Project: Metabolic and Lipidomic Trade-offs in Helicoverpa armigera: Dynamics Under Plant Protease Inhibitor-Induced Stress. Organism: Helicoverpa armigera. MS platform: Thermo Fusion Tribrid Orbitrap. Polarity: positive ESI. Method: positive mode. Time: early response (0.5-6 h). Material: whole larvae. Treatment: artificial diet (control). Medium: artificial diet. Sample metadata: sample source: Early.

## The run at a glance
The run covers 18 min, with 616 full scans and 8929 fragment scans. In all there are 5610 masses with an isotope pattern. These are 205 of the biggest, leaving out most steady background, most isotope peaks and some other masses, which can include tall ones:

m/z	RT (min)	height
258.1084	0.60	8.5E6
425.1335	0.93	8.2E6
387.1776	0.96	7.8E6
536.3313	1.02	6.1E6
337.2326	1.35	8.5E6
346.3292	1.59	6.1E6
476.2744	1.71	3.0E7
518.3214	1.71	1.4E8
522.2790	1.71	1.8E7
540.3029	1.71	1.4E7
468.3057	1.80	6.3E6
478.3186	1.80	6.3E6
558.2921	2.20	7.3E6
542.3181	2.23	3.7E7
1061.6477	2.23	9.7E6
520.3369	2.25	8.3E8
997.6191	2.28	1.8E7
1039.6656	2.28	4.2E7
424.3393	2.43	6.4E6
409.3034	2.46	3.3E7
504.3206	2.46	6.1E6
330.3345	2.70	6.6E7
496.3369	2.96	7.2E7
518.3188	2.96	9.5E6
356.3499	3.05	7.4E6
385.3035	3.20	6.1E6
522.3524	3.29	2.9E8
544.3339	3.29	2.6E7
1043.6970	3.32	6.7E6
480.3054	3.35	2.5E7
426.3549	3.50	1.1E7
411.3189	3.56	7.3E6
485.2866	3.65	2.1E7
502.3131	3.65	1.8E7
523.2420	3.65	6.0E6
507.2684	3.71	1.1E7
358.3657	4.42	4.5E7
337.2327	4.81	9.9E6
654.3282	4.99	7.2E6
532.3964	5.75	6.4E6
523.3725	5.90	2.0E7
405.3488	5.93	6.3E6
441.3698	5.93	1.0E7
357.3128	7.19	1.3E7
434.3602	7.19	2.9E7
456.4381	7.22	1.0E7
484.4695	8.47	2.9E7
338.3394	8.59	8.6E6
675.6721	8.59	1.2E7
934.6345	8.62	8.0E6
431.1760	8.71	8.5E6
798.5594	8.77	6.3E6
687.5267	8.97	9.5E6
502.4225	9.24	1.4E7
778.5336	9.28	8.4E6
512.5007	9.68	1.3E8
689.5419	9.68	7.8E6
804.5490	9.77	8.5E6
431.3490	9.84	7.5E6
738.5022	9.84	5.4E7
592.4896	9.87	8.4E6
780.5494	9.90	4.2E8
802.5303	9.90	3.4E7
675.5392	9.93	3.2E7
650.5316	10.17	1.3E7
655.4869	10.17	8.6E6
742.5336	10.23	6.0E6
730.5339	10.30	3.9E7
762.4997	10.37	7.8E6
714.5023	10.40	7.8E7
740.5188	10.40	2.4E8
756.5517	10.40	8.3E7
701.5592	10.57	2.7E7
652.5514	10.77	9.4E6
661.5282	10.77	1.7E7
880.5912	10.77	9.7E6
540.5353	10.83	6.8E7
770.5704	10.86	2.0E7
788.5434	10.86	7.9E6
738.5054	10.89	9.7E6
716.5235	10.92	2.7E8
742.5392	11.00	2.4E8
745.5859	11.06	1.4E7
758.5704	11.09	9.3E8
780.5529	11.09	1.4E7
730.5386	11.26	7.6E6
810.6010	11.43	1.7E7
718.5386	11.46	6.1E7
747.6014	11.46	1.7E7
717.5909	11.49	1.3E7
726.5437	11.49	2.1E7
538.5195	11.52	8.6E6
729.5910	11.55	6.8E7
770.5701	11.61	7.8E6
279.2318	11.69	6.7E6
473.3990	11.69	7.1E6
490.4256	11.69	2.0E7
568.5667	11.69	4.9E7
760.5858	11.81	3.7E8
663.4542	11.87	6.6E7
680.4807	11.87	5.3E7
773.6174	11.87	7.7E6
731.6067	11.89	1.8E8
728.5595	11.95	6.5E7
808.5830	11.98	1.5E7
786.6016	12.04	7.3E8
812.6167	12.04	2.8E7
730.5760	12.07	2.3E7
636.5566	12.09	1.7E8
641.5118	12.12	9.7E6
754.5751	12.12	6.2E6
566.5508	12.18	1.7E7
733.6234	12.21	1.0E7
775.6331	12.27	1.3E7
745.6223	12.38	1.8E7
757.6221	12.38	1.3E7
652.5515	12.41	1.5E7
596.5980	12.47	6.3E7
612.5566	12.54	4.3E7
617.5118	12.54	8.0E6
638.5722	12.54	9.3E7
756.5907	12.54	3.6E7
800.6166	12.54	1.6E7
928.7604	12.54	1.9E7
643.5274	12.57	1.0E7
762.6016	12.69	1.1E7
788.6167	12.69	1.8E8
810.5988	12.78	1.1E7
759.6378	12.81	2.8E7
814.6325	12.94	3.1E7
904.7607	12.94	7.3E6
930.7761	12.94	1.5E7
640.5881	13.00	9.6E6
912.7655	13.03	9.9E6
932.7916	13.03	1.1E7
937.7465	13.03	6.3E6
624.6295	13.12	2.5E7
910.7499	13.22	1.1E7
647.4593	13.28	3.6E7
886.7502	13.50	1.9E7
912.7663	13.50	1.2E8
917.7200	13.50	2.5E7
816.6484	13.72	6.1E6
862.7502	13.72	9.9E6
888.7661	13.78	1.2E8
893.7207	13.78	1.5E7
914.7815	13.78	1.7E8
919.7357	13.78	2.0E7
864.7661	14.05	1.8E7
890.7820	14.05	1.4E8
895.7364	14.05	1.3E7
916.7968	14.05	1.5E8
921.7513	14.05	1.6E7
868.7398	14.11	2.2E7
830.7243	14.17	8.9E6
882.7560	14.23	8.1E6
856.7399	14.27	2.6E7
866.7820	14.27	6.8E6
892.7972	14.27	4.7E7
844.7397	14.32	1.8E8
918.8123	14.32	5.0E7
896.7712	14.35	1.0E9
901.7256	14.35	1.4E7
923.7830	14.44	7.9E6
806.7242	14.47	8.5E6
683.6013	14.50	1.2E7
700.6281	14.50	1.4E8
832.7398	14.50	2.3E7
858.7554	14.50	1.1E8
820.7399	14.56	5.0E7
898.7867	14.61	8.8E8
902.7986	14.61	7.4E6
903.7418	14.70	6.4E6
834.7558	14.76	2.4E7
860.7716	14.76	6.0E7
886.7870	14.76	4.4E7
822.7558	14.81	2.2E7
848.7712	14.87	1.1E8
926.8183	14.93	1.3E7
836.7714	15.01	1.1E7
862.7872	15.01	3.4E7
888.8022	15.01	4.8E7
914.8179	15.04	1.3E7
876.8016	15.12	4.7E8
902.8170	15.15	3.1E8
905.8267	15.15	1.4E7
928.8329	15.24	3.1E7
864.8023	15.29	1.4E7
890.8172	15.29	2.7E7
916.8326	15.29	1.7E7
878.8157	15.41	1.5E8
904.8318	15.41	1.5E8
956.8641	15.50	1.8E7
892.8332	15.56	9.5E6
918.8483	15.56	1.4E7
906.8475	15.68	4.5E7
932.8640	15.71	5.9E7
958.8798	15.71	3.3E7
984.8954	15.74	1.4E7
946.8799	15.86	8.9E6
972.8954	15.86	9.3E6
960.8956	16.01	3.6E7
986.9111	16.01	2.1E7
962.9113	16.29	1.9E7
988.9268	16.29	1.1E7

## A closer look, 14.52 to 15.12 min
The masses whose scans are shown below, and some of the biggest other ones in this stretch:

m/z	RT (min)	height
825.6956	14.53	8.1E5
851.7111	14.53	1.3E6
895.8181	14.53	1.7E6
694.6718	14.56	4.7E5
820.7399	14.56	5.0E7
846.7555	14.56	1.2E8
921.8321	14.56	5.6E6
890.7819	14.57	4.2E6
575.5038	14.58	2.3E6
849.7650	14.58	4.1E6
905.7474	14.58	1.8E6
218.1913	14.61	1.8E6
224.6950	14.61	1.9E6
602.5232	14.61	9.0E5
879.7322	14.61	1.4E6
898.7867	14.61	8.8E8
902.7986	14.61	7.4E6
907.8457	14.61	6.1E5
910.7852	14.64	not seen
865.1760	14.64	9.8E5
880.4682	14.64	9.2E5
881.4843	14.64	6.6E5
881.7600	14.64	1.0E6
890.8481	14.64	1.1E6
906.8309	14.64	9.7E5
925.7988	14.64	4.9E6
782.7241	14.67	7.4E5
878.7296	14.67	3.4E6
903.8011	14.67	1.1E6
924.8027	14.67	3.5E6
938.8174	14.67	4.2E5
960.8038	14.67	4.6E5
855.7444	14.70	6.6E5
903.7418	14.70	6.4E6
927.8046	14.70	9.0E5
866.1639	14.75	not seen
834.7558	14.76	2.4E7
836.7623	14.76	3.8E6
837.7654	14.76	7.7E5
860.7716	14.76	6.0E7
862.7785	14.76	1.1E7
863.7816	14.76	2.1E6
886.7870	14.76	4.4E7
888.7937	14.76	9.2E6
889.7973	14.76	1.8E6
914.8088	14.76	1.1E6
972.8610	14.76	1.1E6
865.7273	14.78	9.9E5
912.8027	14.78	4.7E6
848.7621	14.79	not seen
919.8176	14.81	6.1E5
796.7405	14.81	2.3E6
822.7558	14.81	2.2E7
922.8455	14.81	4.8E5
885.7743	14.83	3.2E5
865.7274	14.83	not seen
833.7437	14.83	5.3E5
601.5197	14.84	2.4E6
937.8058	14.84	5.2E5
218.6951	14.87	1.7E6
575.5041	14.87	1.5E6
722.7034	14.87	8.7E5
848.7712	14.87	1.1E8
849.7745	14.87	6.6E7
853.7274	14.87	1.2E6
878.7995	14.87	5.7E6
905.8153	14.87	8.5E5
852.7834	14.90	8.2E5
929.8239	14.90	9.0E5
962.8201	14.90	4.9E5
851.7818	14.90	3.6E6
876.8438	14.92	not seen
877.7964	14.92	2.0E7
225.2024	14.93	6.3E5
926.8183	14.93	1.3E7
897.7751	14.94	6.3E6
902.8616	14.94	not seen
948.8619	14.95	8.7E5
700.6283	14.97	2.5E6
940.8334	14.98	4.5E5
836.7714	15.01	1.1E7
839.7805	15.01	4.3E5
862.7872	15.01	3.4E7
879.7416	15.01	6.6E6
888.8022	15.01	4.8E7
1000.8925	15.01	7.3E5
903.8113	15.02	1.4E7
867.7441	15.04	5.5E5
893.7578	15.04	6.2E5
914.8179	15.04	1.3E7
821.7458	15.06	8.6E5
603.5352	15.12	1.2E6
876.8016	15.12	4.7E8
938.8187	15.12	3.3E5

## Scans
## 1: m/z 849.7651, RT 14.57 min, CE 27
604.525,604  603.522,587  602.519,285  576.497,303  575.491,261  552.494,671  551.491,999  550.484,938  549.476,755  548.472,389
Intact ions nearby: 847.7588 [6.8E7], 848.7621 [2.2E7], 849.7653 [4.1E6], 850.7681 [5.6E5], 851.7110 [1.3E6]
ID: The ion is C52H101N2O6+. Another ion of the same compound would help confirm this. Estimated probability 0.98.
Annotated peaks: 549.476: C30H65N2O6+; 550.484: C34H64NO4+; 552.494: C34H66NO4+; 575.491: C32H67N2O6+; 576.497: C36H66NO4+; 604.525: C38H70NO4+

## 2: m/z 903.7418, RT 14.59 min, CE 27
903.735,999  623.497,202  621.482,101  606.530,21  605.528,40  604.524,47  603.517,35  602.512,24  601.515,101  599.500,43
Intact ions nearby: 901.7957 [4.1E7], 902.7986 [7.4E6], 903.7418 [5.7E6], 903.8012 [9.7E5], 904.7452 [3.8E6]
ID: C57H100NaO6+; most likely C57H100O6 as [M+Na]+. No structure assigned. Estimated probability 0.92. Class: Glycerolipids.

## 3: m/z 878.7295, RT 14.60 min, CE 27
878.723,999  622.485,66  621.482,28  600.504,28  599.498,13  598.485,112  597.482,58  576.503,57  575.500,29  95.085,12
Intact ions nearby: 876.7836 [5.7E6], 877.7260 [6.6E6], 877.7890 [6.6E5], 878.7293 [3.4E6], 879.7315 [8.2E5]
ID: The ion is C54H97NNaO6+. Another ion of the same compound would help confirm this. Estimated probability 0.92.
Annotated peaks: 95.085: C7H11+; 598.485: C38H64NO4+; 600.504: C40H67NNaO+; 621.482: C39H66NaO4+; 878.723: C54H97NNaO6+ (precursor)

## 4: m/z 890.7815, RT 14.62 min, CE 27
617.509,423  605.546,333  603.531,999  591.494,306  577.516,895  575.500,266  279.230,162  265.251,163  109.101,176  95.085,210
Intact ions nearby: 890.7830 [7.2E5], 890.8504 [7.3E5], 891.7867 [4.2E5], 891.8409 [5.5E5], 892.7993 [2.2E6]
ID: C55H104NO7+; most likely C55H100O7 as [M+NH4]+. No structure assigned. Estimated probability 0.95. Class: Glycerolipids.
Annotated peaks: 95.085: C7H11+; 109.101: C8H13+; 265.251: C18H33O+; 279.230: C18H31O2+; 575.500: C37H67O4+; 577.516: C37H69O4+; 591.494: C37H67O5+; 603.531: C39H71O4+; 605.546: C39H73O4+; 617.509: C39H69O5+

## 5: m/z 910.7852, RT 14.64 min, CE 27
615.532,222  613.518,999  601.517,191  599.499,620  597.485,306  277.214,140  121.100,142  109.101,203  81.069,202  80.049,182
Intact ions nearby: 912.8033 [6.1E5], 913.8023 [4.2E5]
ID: triacylglycerol; TG 55:6; C58H100O6; [M+NH4]+. Sum composition; the individual chains are not resolved.
Annotated peaks: 80.049: C5H6N+; 81.069: C6H9+; 109.101: C8H13+; 121.100: C9H13+; 277.214: C18H29O2+; 597.485: C39H65O4+; 599.499: C39H67O4+; 601.517: C39H69O4+; 613.518: C40H69O4+; 615.532: C40H71O4+

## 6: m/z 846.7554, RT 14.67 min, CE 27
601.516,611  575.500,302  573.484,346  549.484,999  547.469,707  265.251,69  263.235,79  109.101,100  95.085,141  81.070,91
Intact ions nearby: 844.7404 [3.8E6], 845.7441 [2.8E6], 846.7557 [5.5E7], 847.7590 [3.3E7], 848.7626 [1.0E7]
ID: Lipid: TG 50:3 (C53H96O6, [M+NH4]+).
Annotated peaks: 81.070: C6H9+; 95.085: C7H11+; 109.101: C8H13+; 263.235: C18H31O+; 265.251: C18H33O+; 547.469: C35H63O4+; 549.484: C35H65O4+; 573.484: C37H65O4+; 575.500: C37H67O4+; 601.516: C39H69O4+

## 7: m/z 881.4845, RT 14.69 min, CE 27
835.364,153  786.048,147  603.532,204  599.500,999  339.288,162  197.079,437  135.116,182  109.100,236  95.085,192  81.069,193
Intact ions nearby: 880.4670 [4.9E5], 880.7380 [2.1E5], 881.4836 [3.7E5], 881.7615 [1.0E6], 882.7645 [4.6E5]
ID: Fragments with one fitting formula: 135.116 C10H15+, 109.100 C8H13+, 95.085 C7H11+, 81.069 C6H9+. The spectrum may be mixed.

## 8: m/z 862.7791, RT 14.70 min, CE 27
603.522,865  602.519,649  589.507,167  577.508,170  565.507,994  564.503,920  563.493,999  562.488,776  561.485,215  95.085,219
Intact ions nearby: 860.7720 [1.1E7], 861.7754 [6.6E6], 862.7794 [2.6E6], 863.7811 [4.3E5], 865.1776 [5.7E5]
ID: The ion is C54H102NO6+. Estimated probability 0.91. Class: Glycerolipids. What was isolated is the M+2 isotope of that ion.

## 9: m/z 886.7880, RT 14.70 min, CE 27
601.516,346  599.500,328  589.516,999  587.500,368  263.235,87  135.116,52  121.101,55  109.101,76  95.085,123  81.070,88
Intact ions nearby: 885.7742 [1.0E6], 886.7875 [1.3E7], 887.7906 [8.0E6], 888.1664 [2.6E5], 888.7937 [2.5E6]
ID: Lipid: TG 53:4 (C56H100O6, [M+NH4]+).
Annotated peaks: 81.070: C6H9+; 95.085: C7H11+; 109.101: C8H13+; 121.101: C9H13+; 135.116: C10H15+; 263.235: C18H31O+; 587.500: C38H67O4+; 589.516: C38H69O4+; 599.500: C39H67O4+; 601.516: C39H69O4+

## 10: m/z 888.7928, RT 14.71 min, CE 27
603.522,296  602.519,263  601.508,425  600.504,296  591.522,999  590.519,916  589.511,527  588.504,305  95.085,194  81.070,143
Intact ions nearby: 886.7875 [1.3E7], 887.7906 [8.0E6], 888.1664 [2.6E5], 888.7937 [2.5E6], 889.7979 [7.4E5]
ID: The ion is C56H104NO6+. Estimated probability 0.94. Class: Glycerolipids. What was isolated is the M+2 isotope of that ion.

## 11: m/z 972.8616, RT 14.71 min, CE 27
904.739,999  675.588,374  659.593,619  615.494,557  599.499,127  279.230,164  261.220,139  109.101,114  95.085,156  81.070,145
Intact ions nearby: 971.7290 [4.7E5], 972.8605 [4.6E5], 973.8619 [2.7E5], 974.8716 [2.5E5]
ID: The ion is C61H114NO7+. Estimated probability 0.93. Class: Glycerolipids.
Annotated peaks: 81.070: C6H9+; 95.085: C7H11+; 109.101: C8H13+; 261.220: C18H29O+; 279.230: C18H31O2+; 599.499: C39H67O4+; 615.494: C39H67O5+; 659.593: C43H79O4+; 675.588: C43H79O5+

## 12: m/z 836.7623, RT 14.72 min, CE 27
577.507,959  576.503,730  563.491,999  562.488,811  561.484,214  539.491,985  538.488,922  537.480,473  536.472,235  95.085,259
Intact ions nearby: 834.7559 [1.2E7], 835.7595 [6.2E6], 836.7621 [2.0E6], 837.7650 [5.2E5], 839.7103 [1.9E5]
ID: Best ion formula, uncertain: C52H100NO6+. What was isolated is the M+2 isotope of that ion. Estimated probability 0.82.

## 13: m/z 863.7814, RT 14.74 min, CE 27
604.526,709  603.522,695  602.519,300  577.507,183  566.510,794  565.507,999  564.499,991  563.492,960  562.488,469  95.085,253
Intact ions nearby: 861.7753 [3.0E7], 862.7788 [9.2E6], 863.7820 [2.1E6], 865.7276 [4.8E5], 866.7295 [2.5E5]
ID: The ion is C53H103N2O6+. Another ion of the same compound would help confirm this. Estimated probability 0.93.
Annotated peaks: 95.085: C7H11+; 563.492: C31H67N2O6+; 564.499: C35H66NO4+; 566.510: C35H68NO4+; 577.507: C32H69N2O6+; 603.522: C34H71N2O6+; 604.526: C38H70NO4+

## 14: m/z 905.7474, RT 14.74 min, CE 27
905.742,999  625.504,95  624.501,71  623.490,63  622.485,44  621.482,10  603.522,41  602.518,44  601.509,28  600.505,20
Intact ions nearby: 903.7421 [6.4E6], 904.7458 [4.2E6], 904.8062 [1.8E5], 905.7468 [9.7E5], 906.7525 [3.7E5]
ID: Best ion formula, uncertain: C57H100NaO6+. What was isolated is the M+2 isotope of that ion. Estimated probability 0.71.

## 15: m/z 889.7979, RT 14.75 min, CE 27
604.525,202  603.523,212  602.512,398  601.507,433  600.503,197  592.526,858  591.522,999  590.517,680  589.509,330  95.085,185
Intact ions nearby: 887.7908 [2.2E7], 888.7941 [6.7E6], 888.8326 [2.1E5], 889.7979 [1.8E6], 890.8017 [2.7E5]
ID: The ion is C55H105N2O6+. Another ion of the same compound would help confirm this. Estimated probability 0.96.
Annotated peaks: 95.085: C7H11+; 589.509: C33H69N2O6+; 591.522: C33H71N2O6+; 592.526: C37H70NO4+; 601.507: C34H69N2O6+; 602.512: C38H68NO4+; 603.523: C34H71N2O6+; 604.525: C38H70NO4+

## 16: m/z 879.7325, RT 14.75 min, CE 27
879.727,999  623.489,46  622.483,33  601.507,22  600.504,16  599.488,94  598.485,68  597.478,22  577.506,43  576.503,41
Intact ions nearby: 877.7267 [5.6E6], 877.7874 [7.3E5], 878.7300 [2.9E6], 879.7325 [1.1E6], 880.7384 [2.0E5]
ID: Unknown.

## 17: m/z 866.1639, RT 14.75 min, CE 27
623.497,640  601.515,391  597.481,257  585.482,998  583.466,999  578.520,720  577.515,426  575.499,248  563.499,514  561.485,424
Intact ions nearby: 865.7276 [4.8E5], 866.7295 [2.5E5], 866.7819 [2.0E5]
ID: Not annotated.

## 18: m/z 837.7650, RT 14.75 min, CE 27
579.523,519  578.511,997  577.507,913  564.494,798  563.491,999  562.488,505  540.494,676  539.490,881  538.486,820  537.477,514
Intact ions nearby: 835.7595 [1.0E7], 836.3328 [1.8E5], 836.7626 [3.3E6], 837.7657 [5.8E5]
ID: The ion is C51H101N2O6+. Another ion of the same compound would help confirm this. Estimated probability 0.96.
Annotated peaks: 540.494: C33H66NO4+; 563.491: C31H67N2O6+; 564.494: C35H66NO4+; 577.507: C32H69N2O6+; 578.511: C36H68NO4+

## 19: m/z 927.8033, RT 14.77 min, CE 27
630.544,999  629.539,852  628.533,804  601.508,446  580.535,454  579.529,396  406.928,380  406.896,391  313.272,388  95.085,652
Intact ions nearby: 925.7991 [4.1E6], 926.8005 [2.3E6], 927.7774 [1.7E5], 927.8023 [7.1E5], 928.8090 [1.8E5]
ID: Best ion formula, uncertain: C58H107N2O6+. Another ion of the same compound would help confirm this. Estimated probability 0.52.
Annotated peaks: 95.085: C7H11+; 313.272: C19H37O3+; 579.529: C37H71O4+; 601.508: C34H69N2O6+; 629.539: C36H73N2O6+; 630.544: C40H72NO4+

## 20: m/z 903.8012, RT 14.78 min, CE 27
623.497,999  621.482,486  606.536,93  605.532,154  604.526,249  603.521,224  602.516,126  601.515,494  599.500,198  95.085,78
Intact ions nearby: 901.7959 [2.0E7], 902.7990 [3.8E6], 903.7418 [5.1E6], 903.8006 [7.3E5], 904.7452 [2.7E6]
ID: The ion is C57H107O7+. Another ion of the same compound would help confirm this. The spectrum may be mixed.

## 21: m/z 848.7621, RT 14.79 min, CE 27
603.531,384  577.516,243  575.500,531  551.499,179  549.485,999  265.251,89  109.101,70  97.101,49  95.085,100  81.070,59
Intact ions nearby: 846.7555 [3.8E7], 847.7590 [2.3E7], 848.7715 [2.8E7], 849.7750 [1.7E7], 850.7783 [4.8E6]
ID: C53H102NO6+; most likely C53H98O6 as [M+NH4]+. No structure assigned. Estimated probability 0.99. Class: Glycerolipids.
Annotated peaks: 81.070: C6H9+; 95.085: C7H11+; 97.101: C7H13+; 109.101: C8H13+; 265.251: C18H33O+; 549.485: C35H65O4+; 551.499: C35H67O4+; 575.500: C37H67O4+; 577.516: C37H69O4+; 603.531: C39H71O4+

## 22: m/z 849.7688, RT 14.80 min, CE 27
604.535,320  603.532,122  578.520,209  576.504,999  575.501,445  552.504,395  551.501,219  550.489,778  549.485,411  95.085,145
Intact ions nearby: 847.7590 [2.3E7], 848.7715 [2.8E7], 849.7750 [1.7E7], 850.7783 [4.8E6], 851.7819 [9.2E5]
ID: Best ion formula, uncertain: C53H102NO6+.

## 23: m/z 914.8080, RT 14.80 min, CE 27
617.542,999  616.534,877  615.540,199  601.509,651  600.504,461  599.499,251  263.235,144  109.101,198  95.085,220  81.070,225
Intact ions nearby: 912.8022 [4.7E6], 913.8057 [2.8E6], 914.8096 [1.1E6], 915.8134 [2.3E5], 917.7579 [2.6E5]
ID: Best ion formula, uncertain: C58H106NO6+.

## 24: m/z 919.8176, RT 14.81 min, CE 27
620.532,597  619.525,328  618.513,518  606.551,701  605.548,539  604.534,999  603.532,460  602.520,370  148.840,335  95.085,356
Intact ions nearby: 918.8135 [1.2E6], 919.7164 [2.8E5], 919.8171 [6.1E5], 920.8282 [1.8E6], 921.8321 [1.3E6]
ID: Best ion formula, uncertain: C57H108NO7+.

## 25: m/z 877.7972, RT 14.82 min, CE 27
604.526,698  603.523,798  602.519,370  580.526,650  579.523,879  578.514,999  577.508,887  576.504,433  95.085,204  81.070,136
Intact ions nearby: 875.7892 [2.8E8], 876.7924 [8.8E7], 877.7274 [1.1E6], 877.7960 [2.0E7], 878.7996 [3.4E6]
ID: The ion is C54H105N2O6+. Another ion of the same compound would help confirm this. Estimated probability 0.94.
Annotated peaks: 81.070: C6H9+; 95.085: C7H11+; 577.508: C32H69N2O6+; 578.514: C36H68NO4+; 580.526: C36H70NO4+; 603.523: C34H71N2O6+; 604.526: C38H70NO4+

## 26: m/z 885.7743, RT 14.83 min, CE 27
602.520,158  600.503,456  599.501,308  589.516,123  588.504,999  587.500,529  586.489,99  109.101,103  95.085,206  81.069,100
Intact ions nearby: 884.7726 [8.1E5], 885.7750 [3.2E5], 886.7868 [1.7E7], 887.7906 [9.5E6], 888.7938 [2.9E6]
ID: Best ion formula, uncertain: C56H102NO6+.

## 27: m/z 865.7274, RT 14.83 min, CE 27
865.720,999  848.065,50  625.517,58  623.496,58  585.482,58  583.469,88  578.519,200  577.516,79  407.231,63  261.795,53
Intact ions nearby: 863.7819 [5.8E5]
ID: Best ion formula, uncertain: C54H98NaO6+. This scan alone may not settle the call. Estimated probability 0.74.
Annotated peaks: 623.496: C39H68NaO4+; 865.720: C54H98NaO6+ (precursor)

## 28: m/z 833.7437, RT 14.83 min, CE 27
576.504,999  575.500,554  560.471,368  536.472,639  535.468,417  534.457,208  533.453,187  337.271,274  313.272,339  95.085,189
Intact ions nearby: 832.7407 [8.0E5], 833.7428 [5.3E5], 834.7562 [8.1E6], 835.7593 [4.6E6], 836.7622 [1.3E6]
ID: Best ion formula, uncertain: C52H98NO6+.

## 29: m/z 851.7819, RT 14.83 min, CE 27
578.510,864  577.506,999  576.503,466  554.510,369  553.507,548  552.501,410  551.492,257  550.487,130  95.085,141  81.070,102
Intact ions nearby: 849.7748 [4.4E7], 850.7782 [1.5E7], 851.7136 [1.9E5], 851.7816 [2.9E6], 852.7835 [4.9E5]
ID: Best ion formula, uncertain: C52H103N2O6+. Another ion of the same compound would help confirm this. Estimated probability 0.75.
Annotated peaks: 81.070: C6H9+; 95.085: C7H11+; 554.510: C34H68NO4+; 578.510: C36H68NO4+

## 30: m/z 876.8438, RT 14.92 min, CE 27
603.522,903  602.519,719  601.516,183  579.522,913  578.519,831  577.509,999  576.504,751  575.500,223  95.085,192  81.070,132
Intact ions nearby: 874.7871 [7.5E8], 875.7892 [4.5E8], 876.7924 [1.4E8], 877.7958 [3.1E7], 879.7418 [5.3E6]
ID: Fragments with one fitting formula: 95.085 C7H11+, 81.070 C6H9+.

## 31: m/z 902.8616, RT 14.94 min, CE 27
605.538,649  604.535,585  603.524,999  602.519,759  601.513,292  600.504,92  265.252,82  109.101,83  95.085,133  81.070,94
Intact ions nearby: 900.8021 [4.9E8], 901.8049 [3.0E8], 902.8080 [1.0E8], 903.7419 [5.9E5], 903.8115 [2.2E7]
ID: Fragments with one fitting formula: 109.101 C8H13+, 95.085 C7H11+, 81.070 C6H9+.

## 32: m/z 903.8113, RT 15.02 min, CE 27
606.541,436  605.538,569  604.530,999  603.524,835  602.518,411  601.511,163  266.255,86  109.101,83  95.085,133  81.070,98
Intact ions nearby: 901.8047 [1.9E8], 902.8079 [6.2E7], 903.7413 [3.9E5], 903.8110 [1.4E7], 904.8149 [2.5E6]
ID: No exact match. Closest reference: TG 52:3 ([M+NH4]+ 874.7858), shifted by +29.0265 (+CH3N). 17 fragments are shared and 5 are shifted. So [M+NH4]+ of C56H103NO6. Treat the relationship as a lead only.
Annotated peaks: 81.070: C6H9+; 95.085: C7H11+; 109.101: C8H13+; 604.530: C38H70NO4+

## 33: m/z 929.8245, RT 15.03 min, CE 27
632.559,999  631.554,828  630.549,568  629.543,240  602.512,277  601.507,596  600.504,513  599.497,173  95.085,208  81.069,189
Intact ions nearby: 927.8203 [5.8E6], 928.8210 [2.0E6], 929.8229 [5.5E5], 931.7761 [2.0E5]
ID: The ion is C58H109N2O6+. Another ion of the same compound would help confirm this. Estimated probability 0.96.
Annotated peaks: 81.069: C6H9+; 95.085: C7H11+; 601.507: C34H69N2O6+; 631.554: C36H75N2O6+; 632.559: C40H74NO4+

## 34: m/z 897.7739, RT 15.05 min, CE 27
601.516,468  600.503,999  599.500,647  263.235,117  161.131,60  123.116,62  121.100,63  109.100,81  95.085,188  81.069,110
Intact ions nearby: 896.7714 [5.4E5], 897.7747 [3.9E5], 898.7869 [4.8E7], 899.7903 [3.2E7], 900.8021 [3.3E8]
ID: Best ion formula, uncertain: C57H102NO6+.

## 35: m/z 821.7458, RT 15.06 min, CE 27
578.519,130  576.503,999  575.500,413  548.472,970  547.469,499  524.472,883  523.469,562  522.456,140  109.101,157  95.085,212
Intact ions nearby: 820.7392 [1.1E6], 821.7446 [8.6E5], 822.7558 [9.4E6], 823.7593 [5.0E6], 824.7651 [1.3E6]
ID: Best ion formula, uncertain: C51H98NO6+.

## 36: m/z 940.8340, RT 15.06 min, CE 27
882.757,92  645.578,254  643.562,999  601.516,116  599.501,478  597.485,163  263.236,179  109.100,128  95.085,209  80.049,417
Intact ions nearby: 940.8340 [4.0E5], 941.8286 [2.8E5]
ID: The ion is C60H110NO6+. Estimated probability 0.98. Class: Glycerolipids.
Annotated peaks: 95.085: C7H11+; 109.100: C8H13+; 263.236: C18H31O+; 597.485: C39H65O4+; 599.501: C39H67O4+; 601.516: C39H69O4+; 643.562: C42H75O4+; 645.578: C42H77O4+; 882.757: C56H100NO6+ loss of C4H10

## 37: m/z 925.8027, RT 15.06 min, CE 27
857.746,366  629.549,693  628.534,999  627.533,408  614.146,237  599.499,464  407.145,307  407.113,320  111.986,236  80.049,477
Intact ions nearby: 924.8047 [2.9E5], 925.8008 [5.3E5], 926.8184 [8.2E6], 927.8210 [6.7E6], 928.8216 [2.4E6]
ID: The ion is C59H106NO6+. Estimated probability 0.90. Class: Glycerolipids. What was isolated is the M+1 isotope of that ion.

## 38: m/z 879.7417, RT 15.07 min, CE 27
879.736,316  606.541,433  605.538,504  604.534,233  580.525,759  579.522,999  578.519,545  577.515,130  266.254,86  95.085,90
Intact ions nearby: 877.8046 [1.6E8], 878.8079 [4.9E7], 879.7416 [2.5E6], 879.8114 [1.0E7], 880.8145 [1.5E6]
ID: Best ion formula, uncertain: C55H100NaO6+. This spectrum alone may not be enough to confirm it. The spectrum may be mixed.

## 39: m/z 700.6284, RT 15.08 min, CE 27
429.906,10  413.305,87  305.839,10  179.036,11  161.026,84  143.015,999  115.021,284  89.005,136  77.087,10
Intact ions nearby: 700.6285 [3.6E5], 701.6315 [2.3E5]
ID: Best ion formula, uncertain: C42H86NO4S+. Estimated probability 0.58.
Annotated peaks: 89.005: C3H5OS+; 115.021: C5H7OS+; 143.015: C6H7O2S+; 161.026: C6H9O3S+
Structure candidates for C42H82O4S [M+NH4]+, most likely first: CC(C)CCCCCCCCCCCCCCCOC(=O)CCSCCC(=O)OCCCCCCCCCCCCCCCC(C)C, p=0.20; octadecyl 3-(3-octadecoxy-3-oxopropyl)sulfanylpropanoate, CCCCCCCCCCCCCCCCCCOC(=O)CCSCCC(=O)OCCCCCCCCCCCCCCCCCC, p=0.11; CCCCCCCCC(CCCCCCCC)COC(=O)CCSCCC(=O)OCC(CCCCCCCC)CCCCCCCC, p=0.07; other, p=0.62

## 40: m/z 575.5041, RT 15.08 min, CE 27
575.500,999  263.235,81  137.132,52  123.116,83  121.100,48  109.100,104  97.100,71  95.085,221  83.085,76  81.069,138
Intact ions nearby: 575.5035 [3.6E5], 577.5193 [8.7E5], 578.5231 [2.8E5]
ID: C37H67O4+; most likely C37H68O5 as [M+H-H2O]+. No structure assigned. Estimated probability 0.89. Class: Glycerolipids. This scan alone may not settle the call.
Annotated peaks: 81.069: C6H9+; 83.085: C6H11+; 95.085: C7H11+; 97.100: C7H13+; 109.100: C8H13+; 121.100: C9H13+; 123.116: C9H15+; 137.132: C10H17+; 263.235: C18H31O+; 575.500: C37H67O4+ (precursor)

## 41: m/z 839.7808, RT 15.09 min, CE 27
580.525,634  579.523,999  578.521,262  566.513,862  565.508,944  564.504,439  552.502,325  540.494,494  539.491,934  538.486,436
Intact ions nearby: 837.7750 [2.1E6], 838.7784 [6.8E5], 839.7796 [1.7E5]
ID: The ion is C51H103N2O6+. Another ion of the same compound would help confirm this. Estimated probability 0.96.
Annotated peaks: 540.494: C33H66NO4+; 566.513: C35H68NO4+; 580.525: C36H70NO4+

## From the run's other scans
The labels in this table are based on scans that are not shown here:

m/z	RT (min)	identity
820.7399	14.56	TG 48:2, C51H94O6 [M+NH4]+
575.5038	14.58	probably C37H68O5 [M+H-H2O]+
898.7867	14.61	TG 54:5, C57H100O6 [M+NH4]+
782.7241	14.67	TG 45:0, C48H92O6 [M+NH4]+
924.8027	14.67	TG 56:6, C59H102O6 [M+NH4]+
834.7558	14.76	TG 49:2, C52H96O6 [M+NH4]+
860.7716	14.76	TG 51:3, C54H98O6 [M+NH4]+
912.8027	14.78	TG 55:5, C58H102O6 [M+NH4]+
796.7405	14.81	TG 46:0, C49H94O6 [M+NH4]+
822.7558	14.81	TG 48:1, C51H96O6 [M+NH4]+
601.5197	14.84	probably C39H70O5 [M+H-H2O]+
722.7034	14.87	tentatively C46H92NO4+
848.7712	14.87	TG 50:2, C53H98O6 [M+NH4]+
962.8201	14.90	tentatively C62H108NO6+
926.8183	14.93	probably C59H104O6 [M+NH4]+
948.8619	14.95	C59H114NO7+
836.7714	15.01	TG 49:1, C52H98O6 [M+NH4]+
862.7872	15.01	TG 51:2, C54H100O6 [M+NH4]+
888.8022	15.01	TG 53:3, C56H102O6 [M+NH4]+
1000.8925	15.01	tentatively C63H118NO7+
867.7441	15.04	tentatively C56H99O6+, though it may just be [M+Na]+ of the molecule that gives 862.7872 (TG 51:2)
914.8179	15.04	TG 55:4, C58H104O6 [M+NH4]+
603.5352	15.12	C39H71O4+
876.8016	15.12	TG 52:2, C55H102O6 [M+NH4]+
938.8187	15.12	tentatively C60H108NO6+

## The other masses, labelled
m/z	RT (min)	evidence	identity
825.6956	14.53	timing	probably [M+Na]+ of the molecule that gives 820.7399 (TG 48:2)
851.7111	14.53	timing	probably [M+Na]+ of the molecule that gives 846.7555 (TG 50:3)
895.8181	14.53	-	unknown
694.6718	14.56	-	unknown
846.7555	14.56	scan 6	TG 50:3, C53H96O6 [M+NH4]+
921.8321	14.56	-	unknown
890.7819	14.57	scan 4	probably C55H100O7 [M+NH4]+
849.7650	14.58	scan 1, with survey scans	probably an isotope peak of 846.7555, and not the ion that its scan alone suggests
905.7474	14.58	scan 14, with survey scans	probably an isotope peak of 903.7418
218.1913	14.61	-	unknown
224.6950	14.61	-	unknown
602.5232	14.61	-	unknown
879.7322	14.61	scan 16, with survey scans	probably an isotope peak of 877.7263
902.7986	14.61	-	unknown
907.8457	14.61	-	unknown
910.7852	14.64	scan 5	TG 55:6, C58H100O6 [M+NH4]+ (not in the survey scan, so doubtful)
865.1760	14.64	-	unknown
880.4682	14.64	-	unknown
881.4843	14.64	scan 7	unknown
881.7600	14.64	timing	probably [M+H]+ of the molecule that gives 898.7867 (TG 54:5)
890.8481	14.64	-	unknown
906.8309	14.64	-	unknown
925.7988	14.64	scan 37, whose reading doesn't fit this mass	unknown
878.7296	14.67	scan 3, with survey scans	probably an isotope peak of 877.7263, and not the ion that its scan alone suggests
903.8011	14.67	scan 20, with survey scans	probably an isotope peak of 902.7986, and not the ion that its scan alone suggests
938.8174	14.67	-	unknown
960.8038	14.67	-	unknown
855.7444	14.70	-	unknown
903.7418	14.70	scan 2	probably C57H100O6 [M+Na]+
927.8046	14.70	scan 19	tentatively C58H107N2O6+
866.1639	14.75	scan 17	unknown
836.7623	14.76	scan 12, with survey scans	probably an isotope peak of 834.7558
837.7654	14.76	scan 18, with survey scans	probably an isotope peak of 834.7558, and not the ion that its scan alone suggests
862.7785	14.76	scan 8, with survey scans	probably an isotope peak of 860.7716
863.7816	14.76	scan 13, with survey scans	probably an isotope peak of 860.7716, and not the ion that its scan alone suggests
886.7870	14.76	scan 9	TG 53:4, C56H100O6 [M+NH4]+
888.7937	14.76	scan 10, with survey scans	probably an isotope peak of 886.7870
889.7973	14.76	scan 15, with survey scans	probably an isotope peak of 886.7870, and not the ion that its scan alone suggests
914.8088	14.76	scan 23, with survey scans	probably an isotope peak of 912.8027
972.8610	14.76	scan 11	C61H114NO7+
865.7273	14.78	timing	probably [M+Na]+ of the molecule that gives 860.7716 (TG 51:3)
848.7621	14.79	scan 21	probably C53H98O6 [M+NH4]+ (not in the survey scan, so doubtful)
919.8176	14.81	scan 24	perhaps an isotope peak of C57H108NO7+
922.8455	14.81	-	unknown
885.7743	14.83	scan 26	perhaps an isotope peak of C56H102NO6+
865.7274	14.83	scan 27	tentatively C54H98NaO6+ (not in the survey scan, so doubtful)
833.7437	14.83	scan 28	perhaps an isotope peak of C52H98NO6+
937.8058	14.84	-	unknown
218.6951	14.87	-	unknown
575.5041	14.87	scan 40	probably C37H68O5 [M+H-H2O]+
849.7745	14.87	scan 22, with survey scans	probably an isotope peak of 848.7712
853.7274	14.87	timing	probably [M+Na]+ of the molecule that gives 848.7712 (TG 50:2)
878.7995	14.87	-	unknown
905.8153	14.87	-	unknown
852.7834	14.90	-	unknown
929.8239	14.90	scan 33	probably C58H109N2O6+
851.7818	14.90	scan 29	tentatively C52H103N2O6+
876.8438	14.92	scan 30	unknown
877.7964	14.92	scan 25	probably C54H105N2O6+
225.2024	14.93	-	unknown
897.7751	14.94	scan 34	perhaps an isotope peak of C57H102NO6+
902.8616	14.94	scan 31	unknown
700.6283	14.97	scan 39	tentatively C42H86NO4S+
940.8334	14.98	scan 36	C60H110NO6+
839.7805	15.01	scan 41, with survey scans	probably an isotope peak of 836.7714, and not the ion that its scan alone suggests
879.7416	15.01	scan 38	tentatively C55H100NaO6+ (the spectrum may be mixed)
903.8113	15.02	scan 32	probably C56H103NO6 [M+NH4]+
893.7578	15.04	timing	probably [M+Na]+ of the molecule that gives 888.8022 (TG 53:3)
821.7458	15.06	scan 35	perhaps an isotope peak of C51H98NO6+

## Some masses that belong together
- At 14.56 min, 2 masses probably come from one molecule, TG 50:3 (C53H96O6): 846.7555 [M+NH4]+ and 851.7111 [M+Na]+.
- At 14.56 min, 2 masses probably come from one molecule, TG 48:2 (C51H94O6): 820.7399 [M+NH4]+ and 825.6956 [M+Na]+.
- At 14.61 min, 2 masses probably come from one molecule, TG 54:5 (C57H100O6): 898.7867 [M+NH4]+ and 881.7600 [M+H]+.
- At 14.76 min, 2 masses probably come from one molecule, TG 51:3 (C54H98O6): 860.7716 [M+NH4]+ and 865.7273 [M+Na]+.
- At 14.87 min, 2 masses probably come from one molecule, TG 50:2 (C53H98O6): 848.7712 [M+NH4]+ and 853.7274 [M+Na]+.
- At 15.01 min, 2 masses probably come from one molecule, TG 53:3 (C56H102O6): 888.8022 [M+NH4]+ and 893.7578 [M+Na]+.